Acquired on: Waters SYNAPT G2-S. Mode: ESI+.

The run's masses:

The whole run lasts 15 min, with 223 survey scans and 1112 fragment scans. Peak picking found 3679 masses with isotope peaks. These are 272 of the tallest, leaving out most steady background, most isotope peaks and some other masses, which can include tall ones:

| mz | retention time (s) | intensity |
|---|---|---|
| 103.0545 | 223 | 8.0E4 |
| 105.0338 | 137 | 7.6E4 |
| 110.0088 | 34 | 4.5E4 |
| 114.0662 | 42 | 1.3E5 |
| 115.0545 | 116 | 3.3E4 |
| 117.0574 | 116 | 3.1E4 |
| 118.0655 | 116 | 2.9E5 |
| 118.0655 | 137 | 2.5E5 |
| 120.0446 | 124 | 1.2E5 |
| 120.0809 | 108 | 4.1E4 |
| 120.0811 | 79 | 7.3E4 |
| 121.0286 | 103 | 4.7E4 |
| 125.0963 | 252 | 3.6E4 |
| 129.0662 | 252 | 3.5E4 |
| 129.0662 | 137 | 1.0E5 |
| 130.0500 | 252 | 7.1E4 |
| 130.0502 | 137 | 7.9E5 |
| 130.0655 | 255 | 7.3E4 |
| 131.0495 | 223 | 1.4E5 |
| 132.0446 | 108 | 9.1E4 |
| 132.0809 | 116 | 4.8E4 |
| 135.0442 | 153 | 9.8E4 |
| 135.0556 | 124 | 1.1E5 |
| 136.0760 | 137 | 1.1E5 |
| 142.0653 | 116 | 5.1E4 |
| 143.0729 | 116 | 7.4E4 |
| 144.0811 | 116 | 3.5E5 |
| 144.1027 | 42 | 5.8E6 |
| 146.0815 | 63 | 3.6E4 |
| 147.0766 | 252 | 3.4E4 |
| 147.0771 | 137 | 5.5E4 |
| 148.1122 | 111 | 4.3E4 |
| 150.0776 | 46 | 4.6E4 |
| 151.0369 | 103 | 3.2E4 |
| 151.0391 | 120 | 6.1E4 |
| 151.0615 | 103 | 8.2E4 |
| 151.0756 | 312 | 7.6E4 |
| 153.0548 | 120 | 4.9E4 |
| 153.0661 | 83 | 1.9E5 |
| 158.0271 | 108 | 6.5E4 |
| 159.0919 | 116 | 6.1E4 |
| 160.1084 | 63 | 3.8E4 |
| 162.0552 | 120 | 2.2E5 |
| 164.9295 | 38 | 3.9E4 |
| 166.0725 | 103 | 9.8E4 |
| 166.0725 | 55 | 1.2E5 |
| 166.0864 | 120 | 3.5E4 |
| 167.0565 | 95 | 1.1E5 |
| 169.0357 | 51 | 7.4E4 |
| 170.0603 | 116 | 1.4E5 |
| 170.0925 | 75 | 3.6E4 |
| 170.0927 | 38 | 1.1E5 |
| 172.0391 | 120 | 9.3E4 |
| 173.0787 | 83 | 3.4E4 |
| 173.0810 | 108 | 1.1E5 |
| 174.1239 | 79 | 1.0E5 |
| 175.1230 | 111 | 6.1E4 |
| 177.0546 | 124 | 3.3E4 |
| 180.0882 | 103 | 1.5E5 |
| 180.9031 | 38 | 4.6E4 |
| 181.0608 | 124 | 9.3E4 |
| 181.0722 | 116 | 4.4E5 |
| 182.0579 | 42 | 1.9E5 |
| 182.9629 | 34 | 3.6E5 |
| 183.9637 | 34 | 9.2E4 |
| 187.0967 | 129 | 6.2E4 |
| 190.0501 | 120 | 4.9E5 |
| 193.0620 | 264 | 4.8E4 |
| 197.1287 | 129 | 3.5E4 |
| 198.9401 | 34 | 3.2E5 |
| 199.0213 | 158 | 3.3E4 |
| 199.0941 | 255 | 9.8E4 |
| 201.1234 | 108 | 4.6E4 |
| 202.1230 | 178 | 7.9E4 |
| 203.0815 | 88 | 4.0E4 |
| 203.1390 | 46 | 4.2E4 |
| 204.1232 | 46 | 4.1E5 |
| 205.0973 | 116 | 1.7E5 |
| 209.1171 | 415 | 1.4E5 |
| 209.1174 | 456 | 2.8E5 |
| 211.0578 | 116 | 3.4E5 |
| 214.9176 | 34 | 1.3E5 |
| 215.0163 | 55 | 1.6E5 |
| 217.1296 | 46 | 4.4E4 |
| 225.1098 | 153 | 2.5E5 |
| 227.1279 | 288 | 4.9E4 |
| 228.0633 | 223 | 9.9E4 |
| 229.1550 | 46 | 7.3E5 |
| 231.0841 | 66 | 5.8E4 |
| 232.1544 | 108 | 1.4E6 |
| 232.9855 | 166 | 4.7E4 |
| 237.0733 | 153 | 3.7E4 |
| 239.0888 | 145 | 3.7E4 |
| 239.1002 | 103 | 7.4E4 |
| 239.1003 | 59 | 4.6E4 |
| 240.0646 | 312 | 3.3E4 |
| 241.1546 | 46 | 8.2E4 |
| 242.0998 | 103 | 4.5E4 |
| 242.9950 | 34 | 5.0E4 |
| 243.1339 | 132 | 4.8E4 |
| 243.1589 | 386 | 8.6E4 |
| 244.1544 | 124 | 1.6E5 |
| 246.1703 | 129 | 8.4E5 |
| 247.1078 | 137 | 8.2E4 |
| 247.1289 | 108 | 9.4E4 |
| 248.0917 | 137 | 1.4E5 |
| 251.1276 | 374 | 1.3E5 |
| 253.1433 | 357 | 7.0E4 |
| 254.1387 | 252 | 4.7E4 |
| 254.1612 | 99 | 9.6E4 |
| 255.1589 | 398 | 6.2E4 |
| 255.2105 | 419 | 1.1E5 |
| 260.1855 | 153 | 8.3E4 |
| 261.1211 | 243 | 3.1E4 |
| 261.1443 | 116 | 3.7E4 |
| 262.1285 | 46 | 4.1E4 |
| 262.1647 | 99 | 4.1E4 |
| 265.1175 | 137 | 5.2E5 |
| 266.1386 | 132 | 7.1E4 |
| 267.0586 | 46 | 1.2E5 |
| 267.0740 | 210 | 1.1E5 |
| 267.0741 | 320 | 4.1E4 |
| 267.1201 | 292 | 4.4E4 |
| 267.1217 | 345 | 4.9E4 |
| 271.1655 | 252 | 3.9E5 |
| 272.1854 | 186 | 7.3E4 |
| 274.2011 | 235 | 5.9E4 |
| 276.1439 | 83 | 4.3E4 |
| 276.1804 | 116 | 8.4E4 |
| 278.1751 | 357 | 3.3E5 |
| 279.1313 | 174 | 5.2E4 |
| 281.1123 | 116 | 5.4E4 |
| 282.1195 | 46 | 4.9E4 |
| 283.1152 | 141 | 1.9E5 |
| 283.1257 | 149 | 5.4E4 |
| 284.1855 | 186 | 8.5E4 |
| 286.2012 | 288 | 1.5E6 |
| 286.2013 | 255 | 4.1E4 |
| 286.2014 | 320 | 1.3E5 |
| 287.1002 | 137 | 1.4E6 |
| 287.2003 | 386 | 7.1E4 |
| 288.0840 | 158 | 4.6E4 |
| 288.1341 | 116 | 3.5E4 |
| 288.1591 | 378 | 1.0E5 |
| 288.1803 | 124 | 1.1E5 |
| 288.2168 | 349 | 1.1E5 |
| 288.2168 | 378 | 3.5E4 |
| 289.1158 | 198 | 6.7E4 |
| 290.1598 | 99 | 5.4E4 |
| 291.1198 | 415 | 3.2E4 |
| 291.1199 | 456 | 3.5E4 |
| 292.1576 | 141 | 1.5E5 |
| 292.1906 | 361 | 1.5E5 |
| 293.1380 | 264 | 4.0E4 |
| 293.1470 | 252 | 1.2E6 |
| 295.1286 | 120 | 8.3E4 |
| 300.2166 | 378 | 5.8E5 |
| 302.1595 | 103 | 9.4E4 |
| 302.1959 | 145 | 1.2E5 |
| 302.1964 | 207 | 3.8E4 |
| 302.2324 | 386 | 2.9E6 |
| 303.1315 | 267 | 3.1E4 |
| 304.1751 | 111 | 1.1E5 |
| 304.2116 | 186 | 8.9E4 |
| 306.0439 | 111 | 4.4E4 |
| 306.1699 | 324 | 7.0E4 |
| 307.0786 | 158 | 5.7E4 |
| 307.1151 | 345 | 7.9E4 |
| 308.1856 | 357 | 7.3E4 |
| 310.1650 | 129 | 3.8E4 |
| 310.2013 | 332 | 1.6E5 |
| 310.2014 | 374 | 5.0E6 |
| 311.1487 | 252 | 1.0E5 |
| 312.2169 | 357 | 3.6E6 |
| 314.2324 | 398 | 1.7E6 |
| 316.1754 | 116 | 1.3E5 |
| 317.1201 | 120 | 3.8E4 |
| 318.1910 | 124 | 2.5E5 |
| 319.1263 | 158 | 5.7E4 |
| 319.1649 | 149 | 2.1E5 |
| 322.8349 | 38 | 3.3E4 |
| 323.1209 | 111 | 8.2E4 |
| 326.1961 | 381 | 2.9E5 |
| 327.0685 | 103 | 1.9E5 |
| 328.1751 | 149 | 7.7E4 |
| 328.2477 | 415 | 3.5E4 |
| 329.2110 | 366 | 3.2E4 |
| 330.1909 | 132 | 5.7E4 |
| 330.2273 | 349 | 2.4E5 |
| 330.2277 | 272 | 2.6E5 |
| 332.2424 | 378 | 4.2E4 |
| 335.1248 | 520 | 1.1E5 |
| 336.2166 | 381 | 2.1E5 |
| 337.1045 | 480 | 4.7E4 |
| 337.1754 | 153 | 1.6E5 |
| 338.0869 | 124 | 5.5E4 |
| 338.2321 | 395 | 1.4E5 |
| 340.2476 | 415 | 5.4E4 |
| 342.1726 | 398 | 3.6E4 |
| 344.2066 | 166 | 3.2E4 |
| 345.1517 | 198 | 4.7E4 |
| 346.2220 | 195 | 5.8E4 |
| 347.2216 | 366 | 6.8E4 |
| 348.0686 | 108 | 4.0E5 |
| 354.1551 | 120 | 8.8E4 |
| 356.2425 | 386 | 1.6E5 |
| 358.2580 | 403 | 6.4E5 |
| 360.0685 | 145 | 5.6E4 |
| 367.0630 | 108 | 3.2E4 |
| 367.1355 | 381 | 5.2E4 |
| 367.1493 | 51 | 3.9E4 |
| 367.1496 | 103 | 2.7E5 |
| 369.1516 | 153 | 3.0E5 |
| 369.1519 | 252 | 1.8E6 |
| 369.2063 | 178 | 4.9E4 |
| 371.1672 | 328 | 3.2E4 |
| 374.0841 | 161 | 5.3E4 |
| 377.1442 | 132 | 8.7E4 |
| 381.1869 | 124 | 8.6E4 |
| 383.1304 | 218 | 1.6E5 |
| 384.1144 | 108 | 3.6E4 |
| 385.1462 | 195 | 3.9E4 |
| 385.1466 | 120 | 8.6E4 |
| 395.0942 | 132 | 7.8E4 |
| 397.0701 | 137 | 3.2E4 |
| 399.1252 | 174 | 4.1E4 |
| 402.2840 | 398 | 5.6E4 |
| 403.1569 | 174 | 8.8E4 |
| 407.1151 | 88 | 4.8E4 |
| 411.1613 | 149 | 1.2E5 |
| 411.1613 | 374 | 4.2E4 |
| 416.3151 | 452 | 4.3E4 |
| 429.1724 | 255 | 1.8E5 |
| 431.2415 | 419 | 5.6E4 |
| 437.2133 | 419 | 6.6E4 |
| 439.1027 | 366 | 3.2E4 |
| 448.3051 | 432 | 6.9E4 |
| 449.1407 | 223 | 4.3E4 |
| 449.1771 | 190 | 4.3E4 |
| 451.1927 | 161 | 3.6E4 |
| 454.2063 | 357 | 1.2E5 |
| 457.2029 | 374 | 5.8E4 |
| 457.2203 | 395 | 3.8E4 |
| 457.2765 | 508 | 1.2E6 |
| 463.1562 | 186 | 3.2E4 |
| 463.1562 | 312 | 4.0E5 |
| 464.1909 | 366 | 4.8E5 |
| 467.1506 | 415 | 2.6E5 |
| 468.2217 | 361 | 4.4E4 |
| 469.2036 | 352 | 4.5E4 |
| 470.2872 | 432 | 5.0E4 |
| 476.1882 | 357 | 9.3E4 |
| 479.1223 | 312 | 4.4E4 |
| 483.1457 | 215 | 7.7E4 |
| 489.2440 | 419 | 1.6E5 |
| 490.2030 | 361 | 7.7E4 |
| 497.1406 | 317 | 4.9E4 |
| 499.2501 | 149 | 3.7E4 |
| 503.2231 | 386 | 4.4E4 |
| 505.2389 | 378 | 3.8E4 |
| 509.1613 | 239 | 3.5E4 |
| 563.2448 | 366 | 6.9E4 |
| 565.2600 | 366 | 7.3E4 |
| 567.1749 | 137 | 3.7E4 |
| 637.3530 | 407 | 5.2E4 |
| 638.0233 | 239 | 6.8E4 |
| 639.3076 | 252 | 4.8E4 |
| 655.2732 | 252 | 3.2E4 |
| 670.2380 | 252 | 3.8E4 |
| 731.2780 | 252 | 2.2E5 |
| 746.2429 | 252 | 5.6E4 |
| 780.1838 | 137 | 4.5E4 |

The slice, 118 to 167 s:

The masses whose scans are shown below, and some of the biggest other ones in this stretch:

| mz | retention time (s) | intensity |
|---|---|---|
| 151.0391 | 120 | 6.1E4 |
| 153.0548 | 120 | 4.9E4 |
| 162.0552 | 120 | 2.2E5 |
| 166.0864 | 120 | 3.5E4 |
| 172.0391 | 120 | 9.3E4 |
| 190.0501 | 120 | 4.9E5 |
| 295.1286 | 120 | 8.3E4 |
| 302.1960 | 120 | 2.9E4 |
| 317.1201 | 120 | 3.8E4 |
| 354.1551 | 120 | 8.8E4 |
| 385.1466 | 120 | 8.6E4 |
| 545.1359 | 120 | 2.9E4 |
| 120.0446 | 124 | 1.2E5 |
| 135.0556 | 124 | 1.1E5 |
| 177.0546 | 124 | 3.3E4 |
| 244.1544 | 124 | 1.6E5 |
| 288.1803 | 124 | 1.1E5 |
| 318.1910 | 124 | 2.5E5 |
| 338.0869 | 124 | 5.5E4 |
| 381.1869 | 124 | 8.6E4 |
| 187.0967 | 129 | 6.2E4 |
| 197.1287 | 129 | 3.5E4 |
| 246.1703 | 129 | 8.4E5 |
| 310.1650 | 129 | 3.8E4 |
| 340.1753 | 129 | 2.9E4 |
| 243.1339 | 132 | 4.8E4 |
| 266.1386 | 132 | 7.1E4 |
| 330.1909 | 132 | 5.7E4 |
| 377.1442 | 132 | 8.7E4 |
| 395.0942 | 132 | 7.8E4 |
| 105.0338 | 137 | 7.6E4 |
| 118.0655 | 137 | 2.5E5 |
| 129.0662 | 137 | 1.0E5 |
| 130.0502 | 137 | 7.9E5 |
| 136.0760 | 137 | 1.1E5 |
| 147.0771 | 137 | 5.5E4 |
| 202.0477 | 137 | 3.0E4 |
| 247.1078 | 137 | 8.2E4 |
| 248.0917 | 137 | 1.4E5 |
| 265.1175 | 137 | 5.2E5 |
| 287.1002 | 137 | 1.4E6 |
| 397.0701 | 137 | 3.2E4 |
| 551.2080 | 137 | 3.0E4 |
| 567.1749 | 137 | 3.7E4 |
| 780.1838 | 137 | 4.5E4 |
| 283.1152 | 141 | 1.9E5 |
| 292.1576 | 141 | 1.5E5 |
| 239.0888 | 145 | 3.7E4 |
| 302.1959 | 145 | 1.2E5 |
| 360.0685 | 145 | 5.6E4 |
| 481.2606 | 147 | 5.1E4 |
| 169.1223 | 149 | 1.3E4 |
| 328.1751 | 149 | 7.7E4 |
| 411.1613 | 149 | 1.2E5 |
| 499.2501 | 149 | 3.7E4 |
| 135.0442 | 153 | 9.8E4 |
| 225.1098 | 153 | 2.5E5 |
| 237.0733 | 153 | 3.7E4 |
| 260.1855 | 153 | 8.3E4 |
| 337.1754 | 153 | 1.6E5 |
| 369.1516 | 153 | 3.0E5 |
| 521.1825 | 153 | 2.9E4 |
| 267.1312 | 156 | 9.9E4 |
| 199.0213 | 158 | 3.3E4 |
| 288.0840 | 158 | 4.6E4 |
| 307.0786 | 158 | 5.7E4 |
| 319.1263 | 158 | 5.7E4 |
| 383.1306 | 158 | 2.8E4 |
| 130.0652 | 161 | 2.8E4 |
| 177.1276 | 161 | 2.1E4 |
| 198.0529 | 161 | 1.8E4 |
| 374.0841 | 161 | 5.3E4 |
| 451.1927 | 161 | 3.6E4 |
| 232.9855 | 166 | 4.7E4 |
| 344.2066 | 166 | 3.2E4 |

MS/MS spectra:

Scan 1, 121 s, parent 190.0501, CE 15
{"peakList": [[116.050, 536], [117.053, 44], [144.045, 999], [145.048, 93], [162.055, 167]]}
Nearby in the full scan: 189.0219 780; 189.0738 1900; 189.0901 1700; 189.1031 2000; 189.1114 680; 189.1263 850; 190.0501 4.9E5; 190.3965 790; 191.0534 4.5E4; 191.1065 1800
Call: Likely Kynurenic acid, O=C(O)c1cc(=O)c2ccccc2[nH]1 (C10H7NO3, [M+H]+). Likely class: Quinolines and derivatives.
Candidates for C10H7NO3 [M+H]+, with the chance of each:
  Kynurenic acid, O=C(O)c1cc(=O)c2ccccc2[nH]1 (0.89)
  none of these (0.11)
Peaks:
  m/z 116.050 C8H6N+ (C2H2O3 lost)
  m/z 144.045 C9H6NO+ (CH2O2 lost)
  m/z 162.055 C9H8NO2+ (CO lost)

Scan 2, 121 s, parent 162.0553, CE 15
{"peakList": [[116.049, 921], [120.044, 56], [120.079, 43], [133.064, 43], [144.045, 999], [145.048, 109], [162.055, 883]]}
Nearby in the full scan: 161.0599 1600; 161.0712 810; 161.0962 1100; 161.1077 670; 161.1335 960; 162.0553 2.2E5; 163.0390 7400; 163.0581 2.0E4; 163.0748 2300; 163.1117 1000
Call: Comes out with scan 1, whose fragments include this mass, so it may be a piece formed before the scan. Without that clue: Ion C9H8NO2+, likely [M+H]+ of C9H7NO2; structure open. A better scan would help confirm this.
Candidates for C9H7NO2 [M+H]+, with the chance of each:
  2,4-Quinolinediol, Oc1cc(O)c2ccccc2n1 (0.19)
  2,8-Quinolinediol, O=c1ccc2cccc(O)c2[nH]1 (0.05)
  quinoline-2,6-diol, Oc1ccc2nc(O)ccc2c1 (0.04)
  7-hydroxy-1H-quinolin-2-one, O=c1ccc2ccc(O)cc2[nH]1 (0.03)
  none of these (0.69)
Peaks:
  m/z 116.049 C8H6N+ (CH2O2 lost)
  m/z 120.044 C7H6NO+ (C2H2O lost)
  m/z 144.045 C9H6NO+ (H2O lost)
  m/z 162.055 C9H8NO2+ precursor

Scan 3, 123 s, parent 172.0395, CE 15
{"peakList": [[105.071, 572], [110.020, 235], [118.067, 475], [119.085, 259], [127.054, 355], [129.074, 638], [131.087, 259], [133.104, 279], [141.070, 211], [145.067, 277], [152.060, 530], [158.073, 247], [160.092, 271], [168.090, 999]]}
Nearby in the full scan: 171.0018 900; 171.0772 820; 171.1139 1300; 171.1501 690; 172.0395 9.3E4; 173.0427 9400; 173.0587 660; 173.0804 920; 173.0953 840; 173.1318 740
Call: Tentative composition C10H6NO2+. This ion alone may not settle the call. Some main peaks are unassigned, so the spectrum may be mixed.

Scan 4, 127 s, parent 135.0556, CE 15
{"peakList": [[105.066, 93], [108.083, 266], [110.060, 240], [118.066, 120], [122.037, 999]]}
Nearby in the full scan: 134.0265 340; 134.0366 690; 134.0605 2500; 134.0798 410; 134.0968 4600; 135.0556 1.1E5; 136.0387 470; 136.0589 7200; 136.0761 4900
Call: Composition C7H7N2O+; not identified further. A better scan would help confirm this. Some main peaks are unassigned, so the spectrum may be mixed.

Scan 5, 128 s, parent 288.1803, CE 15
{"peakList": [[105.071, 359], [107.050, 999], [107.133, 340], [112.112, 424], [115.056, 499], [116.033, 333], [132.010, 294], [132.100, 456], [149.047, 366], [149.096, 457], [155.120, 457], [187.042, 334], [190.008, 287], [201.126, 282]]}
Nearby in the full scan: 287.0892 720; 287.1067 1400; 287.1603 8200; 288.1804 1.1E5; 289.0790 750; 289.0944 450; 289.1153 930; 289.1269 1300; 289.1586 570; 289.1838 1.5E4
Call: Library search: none. No formula scored well. Small ions: 116.033 C4H6NO3+, 112.112 C7H14N+.

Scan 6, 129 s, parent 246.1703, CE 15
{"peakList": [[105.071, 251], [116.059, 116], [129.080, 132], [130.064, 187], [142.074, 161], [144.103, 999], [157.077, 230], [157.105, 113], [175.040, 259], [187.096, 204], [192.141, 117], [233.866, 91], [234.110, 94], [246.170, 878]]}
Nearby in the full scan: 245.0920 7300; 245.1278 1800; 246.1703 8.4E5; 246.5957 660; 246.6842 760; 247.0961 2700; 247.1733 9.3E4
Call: Tentative composition C12H24NO4+.
Peaks:
  m/z 105.071 C8H9+
  m/z 130.064 C9H8N+
  m/z 144.103 C7H14NO2+
  m/z 187.096 C9H15O4+ (C3H9N lost)
  m/z 246.170 C12H24NO4+ precursor

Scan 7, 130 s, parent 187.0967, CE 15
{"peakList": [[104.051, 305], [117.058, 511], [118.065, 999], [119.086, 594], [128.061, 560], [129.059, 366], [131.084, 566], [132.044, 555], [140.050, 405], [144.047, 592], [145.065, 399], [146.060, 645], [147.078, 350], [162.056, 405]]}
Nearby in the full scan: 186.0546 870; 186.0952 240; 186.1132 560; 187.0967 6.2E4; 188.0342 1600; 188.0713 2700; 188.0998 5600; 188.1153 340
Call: Elutes with scan 6, whose fragments include this mass, so it may be a piece broken off in the ion source. From this scan alone: Tentative composition C9H15O4+. Possibly formed in the source. Some main peaks are unassigned, so the spectrum may be mixed.

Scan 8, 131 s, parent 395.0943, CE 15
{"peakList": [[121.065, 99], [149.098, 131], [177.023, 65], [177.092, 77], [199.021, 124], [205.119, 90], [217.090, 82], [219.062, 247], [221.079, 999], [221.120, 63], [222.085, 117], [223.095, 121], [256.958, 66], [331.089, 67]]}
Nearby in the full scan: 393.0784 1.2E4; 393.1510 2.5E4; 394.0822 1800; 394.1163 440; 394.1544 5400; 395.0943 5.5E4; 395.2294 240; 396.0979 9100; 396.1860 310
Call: Tentative composition C16H20NaO10+. A better scan would help confirm this.
Peaks:
  m/z 121.065 C8H9O+
  m/z 177.092 C11H13O2+
  m/z 199.021 C6H8NaO6+
  m/z 219.062 C10H12NaO4+
  m/z 223.095 C10H16NaO4+

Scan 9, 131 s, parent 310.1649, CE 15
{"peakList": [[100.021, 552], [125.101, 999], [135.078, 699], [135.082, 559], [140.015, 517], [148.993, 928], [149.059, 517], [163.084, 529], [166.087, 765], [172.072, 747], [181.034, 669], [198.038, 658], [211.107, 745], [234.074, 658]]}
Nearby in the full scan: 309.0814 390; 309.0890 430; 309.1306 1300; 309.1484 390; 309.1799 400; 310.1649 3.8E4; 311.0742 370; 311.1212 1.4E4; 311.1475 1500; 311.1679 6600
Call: Composition C16H24NO5+; not identified further. A better scan would help confirm this. Some main peaks are unassigned, so the spectrum may be mixed.

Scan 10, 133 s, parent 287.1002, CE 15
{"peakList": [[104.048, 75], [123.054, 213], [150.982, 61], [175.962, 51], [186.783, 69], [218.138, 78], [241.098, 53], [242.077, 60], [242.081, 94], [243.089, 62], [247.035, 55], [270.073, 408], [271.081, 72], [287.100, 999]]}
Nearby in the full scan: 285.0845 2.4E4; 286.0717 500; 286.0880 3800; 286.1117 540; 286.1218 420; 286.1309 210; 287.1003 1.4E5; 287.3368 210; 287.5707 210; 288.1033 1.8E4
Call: Likely Phenylacetylglutamine, NC(=O)CCC(NC(=O)Cc1ccccc1)C(=O)O or a close isomer (C13H16N2O4, [M+Na]+).
Candidates for C13H16N2O4 [M+Na]+, with the chance of each:
  Phenylacetylglutamine, NC(=O)CCC(NC(=O)Cc1ccccc1)C(=O)O (0.34)
  none of these (0.66)
Peaks:
  m/z 104.048 C5H7NNa+
  m/z 123.054 C4H8N2NaO+
  m/z 270.073 C13H13NNaO4+ (NH3 lost)
  m/z 287.100 C13H16N2NaO4+ precursor

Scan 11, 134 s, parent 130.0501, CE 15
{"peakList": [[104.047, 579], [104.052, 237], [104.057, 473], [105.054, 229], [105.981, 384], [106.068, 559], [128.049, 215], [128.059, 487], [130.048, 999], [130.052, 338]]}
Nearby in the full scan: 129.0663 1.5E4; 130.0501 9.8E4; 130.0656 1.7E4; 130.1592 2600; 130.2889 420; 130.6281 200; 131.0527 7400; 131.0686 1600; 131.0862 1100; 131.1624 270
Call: Tentative composition C5H8NO3+.

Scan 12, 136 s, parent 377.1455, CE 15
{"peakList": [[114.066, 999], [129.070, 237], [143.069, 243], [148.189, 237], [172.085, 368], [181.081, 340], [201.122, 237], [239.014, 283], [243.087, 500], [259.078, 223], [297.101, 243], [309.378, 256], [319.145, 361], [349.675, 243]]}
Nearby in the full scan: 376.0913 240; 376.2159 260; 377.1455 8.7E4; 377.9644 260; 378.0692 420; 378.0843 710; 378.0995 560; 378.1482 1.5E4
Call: [M+H]+ of C17H20N4O6; best candidate, uncertain: Riboflavin, Cc1cc2nc3c(=O)[nH]c(=O)nc-3n(CC(O)C(O)C(O)CO)c2cc1C. Likely class: Pteridines and derivatives. A better scan would help confirm this.
Candidates for C17H20N4O6 [M+H]+, with the chance of each:
  Riboflavin, Cc1cc2nc3c(=O)[nH]c(=O)nc-3n(CC(O)C(O)C(O)CO)c2cc1C (0.58)
  Cc1cc2nc(-c3nnco3)c(=O)n(CC(O)C(O)C(O)CO)c2cc1C (0.11)
  Cc1cc2nc3[nH]c(=O)n(CC(O)C(O)C(O)CO)c(=O)c3nc2cc1C (0.07)
  none of these (0.24)
Peaks:
  m/z 114.066 C4H8N3O+
  m/z 129.070 C10H9+
  m/z 143.069 C7H11O3+
  m/z 181.081 C5H13N2O5+
  m/z 201.122 C9H17N2O3+

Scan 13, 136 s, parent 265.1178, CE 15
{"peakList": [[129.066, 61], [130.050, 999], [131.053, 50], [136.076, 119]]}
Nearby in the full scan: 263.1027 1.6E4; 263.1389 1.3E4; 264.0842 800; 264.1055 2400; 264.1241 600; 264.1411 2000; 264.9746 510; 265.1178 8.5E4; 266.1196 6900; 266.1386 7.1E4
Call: Elutes with scan 10, and together they fit one molecule, C13H16N2O4, as [M+Na]+ there and [M+H]+ here. So this ion is probably C13H17N2O4+.
Peaks:
  m/z 129.066 C5H9N2O2+
  m/z 130.050 C5H8NO3+
  m/z 136.076 C8H10NO+

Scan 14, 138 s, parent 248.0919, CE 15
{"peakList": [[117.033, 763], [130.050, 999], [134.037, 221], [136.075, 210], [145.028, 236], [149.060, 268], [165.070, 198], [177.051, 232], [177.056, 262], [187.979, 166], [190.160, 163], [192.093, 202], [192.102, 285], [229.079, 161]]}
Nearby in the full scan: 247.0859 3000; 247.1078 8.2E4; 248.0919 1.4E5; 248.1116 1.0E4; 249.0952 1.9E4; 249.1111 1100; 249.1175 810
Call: Tentative composition C13H14NO4+.

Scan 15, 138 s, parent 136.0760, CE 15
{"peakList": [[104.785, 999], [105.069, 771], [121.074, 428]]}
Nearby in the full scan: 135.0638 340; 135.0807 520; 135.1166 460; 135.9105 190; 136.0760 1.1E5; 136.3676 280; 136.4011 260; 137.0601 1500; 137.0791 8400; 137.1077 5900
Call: Comes out with scan 14, which has this ion among its fragments, so it may be a piece broken off in the ion source. Without that clue: Tentative composition C8H10NO+. A better scan would help confirm this.

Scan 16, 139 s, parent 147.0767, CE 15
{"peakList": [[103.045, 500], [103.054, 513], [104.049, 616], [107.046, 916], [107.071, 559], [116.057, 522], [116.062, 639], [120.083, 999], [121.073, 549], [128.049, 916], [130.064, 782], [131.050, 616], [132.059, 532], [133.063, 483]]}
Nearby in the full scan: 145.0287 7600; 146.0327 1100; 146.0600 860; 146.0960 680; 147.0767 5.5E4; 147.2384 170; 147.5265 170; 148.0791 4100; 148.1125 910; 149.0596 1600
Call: Tentative composition C5H11N2O3+. This ion alone may not settle the call. Some main peaks are unassigned, so the spectrum may be mixed.

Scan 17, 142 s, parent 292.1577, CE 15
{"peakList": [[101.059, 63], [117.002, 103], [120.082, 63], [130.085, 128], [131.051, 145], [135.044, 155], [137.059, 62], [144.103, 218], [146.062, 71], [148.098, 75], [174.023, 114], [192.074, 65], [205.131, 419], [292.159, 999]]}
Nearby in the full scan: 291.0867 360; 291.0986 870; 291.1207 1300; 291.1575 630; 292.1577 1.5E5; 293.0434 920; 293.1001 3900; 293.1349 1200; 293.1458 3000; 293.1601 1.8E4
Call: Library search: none. Formula candidates: C13H26NO4S+, score 0.44. Small ions: 144.103 C7H14NO2+.

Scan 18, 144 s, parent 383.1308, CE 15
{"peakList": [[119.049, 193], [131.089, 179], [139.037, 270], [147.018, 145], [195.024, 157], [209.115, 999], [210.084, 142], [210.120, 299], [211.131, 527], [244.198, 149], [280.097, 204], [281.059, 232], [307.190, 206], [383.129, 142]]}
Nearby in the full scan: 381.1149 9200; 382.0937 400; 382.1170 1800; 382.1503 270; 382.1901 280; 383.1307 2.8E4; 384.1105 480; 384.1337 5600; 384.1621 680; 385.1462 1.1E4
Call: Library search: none. Formula candidates: C14H27N2O6S2+, score 0.11.

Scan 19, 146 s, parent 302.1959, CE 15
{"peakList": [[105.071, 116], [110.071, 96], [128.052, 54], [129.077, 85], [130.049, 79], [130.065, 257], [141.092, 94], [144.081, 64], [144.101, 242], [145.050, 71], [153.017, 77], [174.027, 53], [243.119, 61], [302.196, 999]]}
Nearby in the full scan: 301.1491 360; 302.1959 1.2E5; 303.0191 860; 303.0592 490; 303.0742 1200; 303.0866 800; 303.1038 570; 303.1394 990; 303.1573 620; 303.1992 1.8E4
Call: A weak lead: CAR 8:1;O, C15H27NO5, [M+H]+. The call may need more than this one scan.
Peaks:
  m/z 105.071 C8H9+
  m/z 130.049 C5H8NO3+
  m/z 130.065 C9H8N+
  m/z 141.092 C8H13O2+
  m/z 144.081 C10H10N+
  m/z 144.101 C7H14NO2+
  m/z 145.050 C6H9O4+
  m/z 153.017 C7H5O4+
  m/z 302.196 C15H28NO5+ precursor

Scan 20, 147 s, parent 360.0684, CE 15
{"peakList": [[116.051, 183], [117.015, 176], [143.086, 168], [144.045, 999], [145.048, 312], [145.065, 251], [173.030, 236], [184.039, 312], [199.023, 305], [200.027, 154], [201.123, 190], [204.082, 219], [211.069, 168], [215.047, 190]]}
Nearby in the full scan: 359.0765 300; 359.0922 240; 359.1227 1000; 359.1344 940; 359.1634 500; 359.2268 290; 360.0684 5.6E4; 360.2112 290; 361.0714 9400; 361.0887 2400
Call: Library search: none. No formula scored well. Precursor loses C6H8O6 to 184.039. Small ions: 143.086 C11H11+.

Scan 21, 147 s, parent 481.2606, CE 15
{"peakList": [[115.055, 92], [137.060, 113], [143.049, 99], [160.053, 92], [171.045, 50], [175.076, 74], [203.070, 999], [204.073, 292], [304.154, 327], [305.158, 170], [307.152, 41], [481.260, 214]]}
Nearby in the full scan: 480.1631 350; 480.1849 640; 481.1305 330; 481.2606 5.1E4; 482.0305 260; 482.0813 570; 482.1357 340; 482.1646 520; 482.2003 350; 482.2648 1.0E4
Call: Tentatively decaethylene glycol, OCCOCCOCCOCCOCCOCCOCCOCCOCCOCCO or a related isomer (C20H42O11, [M+Na]+). This ion alone may not settle the call.
Peaks:
  m/z 115.055 C9H7+
  m/z 137.060 C8H9O2+
  m/z 143.049 C10H7O+
  m/z 171.045 C11H7O2+
  m/z 175.076 C11H11O2+
  m/z 203.070 C12H11O3+
  m/z 305.158 C12H26NaO7+
  m/z 481.260 C20H42NaO11+ precursor

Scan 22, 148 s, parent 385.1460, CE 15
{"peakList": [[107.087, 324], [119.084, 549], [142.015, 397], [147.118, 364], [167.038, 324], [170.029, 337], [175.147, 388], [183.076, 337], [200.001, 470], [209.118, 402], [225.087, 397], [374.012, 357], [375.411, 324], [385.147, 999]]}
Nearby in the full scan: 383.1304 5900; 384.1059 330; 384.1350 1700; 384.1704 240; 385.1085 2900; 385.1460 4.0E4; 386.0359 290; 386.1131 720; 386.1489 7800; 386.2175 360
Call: Tentative composition C16H26NaO9+. A better scan would help confirm this.

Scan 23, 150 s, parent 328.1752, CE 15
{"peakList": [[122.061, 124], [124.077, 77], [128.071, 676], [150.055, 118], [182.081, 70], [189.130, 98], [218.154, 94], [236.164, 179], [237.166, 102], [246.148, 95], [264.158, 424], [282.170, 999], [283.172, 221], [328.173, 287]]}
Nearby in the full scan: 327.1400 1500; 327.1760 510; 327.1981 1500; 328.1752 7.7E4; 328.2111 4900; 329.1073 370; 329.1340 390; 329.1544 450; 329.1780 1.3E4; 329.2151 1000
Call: Ion C16H26NO6+, likely [M+H]+ of C16H25NO6; structure open.
Peaks:
  m/z 122.061 C7H8NO+
  m/z 128.071 C6H10NO2+
  m/z 150.055 C8H8NO2+
  m/z 182.081 C9H12NO3+
  m/z 218.154 C14H20NO+
  m/z 236.164 C14H22NO2+ (C2H4O4 lost)
  m/z 246.148 C15H20NO2+
  m/z 264.158 C15H22NO3+ (CH2O2 + H2O lost)
  m/z 282.170 C15H24NO4+ (CH2O2 lost)
  m/z 328.173 C16H26NO6+ precursor

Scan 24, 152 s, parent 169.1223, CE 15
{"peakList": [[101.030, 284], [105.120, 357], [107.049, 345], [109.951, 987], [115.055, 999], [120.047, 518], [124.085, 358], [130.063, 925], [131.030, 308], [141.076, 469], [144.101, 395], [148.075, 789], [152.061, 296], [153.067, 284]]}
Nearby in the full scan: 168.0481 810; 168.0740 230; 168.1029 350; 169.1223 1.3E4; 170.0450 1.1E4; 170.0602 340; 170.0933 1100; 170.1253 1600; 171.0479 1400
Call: Tentative composition C10H17O2+. Some main peaks are unassigned, so the spectrum may be mixed.

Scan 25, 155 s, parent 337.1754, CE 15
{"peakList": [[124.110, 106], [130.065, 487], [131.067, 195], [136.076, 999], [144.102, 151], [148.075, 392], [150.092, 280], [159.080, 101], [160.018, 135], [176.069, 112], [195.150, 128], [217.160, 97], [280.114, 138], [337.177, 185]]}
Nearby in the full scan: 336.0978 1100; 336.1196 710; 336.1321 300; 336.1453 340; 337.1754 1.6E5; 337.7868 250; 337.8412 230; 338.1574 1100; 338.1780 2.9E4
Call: Tentative composition C17H25N2O5+. This ion alone may not settle the call.
Peaks:
  m/z 130.065 C9H8N+
  m/z 136.076 C8H10NO+
  m/z 144.102 C7H14NO2+
  m/z 148.075 C9H10NO+
  m/z 150.092 C9H12NO+
  m/z 159.080 C11H11O+
  m/z 195.150 C11H19N2O+
  m/z 217.160 C15H21O+
  m/z 337.177 C17H25N2O5+ precursor

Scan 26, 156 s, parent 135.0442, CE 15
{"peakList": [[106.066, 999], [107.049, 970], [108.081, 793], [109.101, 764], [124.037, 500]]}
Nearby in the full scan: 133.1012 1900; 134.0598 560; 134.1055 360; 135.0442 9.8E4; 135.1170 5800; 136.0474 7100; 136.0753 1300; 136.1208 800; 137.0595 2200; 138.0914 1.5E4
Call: Tentative composition C8H7O2+. Some main peaks are unassigned, so the spectrum may be mixed.

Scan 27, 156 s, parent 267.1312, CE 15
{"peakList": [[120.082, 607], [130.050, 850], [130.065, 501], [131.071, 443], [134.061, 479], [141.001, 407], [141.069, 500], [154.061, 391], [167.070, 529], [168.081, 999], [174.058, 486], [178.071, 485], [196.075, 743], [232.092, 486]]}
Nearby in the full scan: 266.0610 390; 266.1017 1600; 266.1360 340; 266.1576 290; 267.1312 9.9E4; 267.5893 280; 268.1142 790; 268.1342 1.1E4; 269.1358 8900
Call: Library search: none. No formula scored well. Small ions: 130.050 C5H8NO3+.

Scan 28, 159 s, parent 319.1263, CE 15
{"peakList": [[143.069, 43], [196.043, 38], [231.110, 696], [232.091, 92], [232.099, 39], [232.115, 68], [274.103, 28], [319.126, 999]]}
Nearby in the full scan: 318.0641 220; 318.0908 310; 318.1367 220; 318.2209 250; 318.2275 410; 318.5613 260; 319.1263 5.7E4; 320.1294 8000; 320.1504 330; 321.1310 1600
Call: Tentative composition C14H20N2NaO5+. This ion alone may not settle the call.
Peaks:
  m/z 143.069 C7H11O3+
  m/z 231.110 C11H16N2NaO2+ (C3H4O3 lost)
  m/z 232.099 C13H14NO3+
  m/z 274.103 C13H17NNaO4+ (CH3NO lost)
  m/z 319.126 C14H20N2NaO5+ precursor

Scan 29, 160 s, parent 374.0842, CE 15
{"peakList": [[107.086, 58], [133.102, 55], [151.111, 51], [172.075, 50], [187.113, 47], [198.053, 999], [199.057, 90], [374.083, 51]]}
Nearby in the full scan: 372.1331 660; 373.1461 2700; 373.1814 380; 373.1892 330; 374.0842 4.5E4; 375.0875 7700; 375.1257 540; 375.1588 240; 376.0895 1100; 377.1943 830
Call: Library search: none. No formula scored well. Precursor loses C6H8O6 to 198.053. Small ions: 133.102 C10H13+, 107.086 C8H11+.

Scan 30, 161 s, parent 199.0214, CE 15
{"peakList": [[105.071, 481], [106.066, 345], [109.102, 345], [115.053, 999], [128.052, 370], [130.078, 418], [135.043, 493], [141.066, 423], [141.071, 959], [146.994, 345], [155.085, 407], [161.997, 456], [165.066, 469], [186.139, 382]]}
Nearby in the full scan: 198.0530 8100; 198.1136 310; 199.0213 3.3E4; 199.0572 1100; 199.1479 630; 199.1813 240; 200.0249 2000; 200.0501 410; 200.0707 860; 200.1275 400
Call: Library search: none. No formula scored well.

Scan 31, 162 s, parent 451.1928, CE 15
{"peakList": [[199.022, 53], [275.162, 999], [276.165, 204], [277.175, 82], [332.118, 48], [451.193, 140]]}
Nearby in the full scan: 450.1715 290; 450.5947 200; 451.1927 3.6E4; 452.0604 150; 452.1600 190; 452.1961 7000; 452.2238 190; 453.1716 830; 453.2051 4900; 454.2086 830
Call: Ion C21H32NaO9+, likely [M+Na]+ of C21H32O9; structure open.
Peaks:
  m/z 199.022 C6H8NaO6+
  m/z 275.162 C15H24NaO3+
  m/z 451.193 C21H32NaO9+ precursor

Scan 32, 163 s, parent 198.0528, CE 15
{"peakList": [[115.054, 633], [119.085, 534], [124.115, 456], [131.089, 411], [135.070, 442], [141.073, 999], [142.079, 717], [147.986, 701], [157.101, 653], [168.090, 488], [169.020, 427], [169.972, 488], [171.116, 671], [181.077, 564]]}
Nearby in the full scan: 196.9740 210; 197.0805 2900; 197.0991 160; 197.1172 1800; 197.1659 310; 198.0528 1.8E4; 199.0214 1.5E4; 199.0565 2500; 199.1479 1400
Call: Composition C10H9NNaO2+; not identified further. This ion alone may not settle the call. Some main peaks are unassigned, so the spectrum may be mixed.

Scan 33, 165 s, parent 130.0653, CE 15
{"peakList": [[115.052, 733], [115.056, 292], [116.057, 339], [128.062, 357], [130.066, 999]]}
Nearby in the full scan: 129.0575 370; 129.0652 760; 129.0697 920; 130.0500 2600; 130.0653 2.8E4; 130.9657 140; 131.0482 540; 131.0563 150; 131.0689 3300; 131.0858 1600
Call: Composition C9H8N+; not identified further. A better scan would help confirm this. Some main peaks are unassigned, so the spectrum may be mixed.

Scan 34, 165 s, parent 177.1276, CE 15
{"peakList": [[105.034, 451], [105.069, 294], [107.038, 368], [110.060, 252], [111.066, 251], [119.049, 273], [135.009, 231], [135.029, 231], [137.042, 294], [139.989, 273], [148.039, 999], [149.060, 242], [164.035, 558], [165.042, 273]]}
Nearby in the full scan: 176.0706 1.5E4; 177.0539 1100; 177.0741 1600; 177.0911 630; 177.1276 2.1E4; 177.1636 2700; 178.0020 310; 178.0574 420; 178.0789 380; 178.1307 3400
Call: Tentative composition C12H17O+. Possibly formed in the source. Some main peaks are unassigned, so the spectrum may be mixed.

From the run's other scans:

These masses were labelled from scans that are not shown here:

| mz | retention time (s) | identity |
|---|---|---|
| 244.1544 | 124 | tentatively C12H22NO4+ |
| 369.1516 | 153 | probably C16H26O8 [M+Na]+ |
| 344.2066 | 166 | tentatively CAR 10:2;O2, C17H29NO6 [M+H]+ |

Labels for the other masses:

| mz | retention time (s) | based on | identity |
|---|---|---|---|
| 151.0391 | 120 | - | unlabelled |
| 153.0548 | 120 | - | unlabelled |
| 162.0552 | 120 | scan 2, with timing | C9H8NO2+, probably an in-source fragment of the molecule that gives 190.0501 (likely Kynurenic acid) |
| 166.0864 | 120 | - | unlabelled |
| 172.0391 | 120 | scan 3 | tentatively C10H6NO2+ (the spectrum may be mixed) |
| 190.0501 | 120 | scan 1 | likely Kynurenic acid, C10H7NO3 [M+H]+ |
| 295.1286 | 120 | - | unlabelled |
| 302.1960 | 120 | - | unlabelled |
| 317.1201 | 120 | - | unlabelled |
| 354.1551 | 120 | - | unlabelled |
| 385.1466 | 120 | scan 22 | tentatively C16H26NaO9+ |
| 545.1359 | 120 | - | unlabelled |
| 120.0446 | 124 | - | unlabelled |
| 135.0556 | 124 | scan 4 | probably C7H7N2O+ (the spectrum may be mixed) |
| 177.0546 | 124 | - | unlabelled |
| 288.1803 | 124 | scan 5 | unlabelled |
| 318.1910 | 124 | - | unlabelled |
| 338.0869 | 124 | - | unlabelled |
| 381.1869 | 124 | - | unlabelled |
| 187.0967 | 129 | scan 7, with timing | C9H15O4+, probably an in-source fragment of the molecule that gives 246.1703 (tentatively C12H24NO4+) |
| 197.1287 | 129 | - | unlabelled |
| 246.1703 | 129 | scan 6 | tentatively C12H24NO4+ |
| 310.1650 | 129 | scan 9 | probably C16H24NO5+ (the spectrum may be mixed) |
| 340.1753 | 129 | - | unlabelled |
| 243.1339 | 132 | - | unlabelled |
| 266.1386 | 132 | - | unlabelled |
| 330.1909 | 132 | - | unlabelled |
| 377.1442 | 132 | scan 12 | tentatively Riboflavin, C17H20N4O6 [M+H]+ |
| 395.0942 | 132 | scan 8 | tentatively C16H20NaO10+ |
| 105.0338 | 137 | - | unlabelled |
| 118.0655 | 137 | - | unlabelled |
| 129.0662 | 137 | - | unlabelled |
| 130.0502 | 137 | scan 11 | tentatively C5H8NO3+ |
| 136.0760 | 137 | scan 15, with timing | C8H10NO+, probably an in-source fragment of the molecule that gives 248.0917 (tentatively C13H14NO4+) |
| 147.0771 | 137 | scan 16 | tentatively C5H11N2O3+ (the spectrum may be mixed) |
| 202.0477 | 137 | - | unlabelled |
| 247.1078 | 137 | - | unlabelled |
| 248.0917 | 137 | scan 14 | tentatively C13H14NO4+ |
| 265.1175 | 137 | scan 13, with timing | probably [M+H]+ of the molecule that gives 287.1002 (likely Phenylacetylglutamine or an isomer) |
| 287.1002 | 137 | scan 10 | likely Phenylacetylglutamine or an isomer, C13H16N2O4 [M+Na]+ |
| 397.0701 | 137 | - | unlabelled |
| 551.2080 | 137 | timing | probably [2M+Na]+ of the molecule that gives 287.1002 (likely Phenylacetylglutamine or an isomer) |
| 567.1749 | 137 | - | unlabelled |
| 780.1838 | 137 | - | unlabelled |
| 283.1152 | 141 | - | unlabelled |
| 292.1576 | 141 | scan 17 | unlabelled |
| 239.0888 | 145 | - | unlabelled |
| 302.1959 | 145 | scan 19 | tentatively CAR 8:1;O, C15H27NO5 [M+H]+ |
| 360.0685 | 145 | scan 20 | unlabelled |
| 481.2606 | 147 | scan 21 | tentatively decaethylene glycol or an isomer, C20H42O11 [M+Na]+, usually a lab contaminant |
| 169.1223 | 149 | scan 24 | tentatively C10H17O2+ (the spectrum may be mixed) |
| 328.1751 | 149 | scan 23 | probably C16H25NO6 [M+H]+ |
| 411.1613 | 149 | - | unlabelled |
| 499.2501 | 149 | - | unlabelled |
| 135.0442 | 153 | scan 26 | tentatively C8H7O2+ (the spectrum may be mixed) |
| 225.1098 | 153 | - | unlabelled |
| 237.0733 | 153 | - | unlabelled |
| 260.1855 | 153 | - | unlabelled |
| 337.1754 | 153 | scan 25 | tentatively C17H25N2O5+ |
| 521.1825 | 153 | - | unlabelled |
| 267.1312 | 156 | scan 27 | unlabelled |
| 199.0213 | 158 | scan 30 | unlabelled |
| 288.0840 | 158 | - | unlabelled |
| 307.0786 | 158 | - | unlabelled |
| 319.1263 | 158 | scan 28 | tentatively C14H20N2NaO5+ |
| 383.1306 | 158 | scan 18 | unlabelled |
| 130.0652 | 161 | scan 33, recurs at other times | probably C9H8N+ (the spectrum may be mixed) (perhaps background, or a peak's tail) |
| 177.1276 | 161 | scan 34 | tentatively C12H17O+ (the spectrum may be mixed) |
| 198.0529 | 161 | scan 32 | probably C10H9NNaO2+ (the spectrum may be mixed) |
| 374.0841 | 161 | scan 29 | unlabelled |
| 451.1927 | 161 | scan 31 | probably C21H32O9 [M+Na]+ |
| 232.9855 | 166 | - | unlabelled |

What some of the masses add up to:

- At 120 s, 2 masses probably come from one molecule, likely Kynurenic acid (C10H7NO3): 190.0501 [M+H]+ and 162.0552 fragment.
- At 137 s, 3 masses probably come from one molecule, likely Phenylacetylglutamine or an isomer (C13H16N2O4): 287.1002 [M+Na]+, 265.1175 [M+H]+ and 551.2080 [2M+Na]+.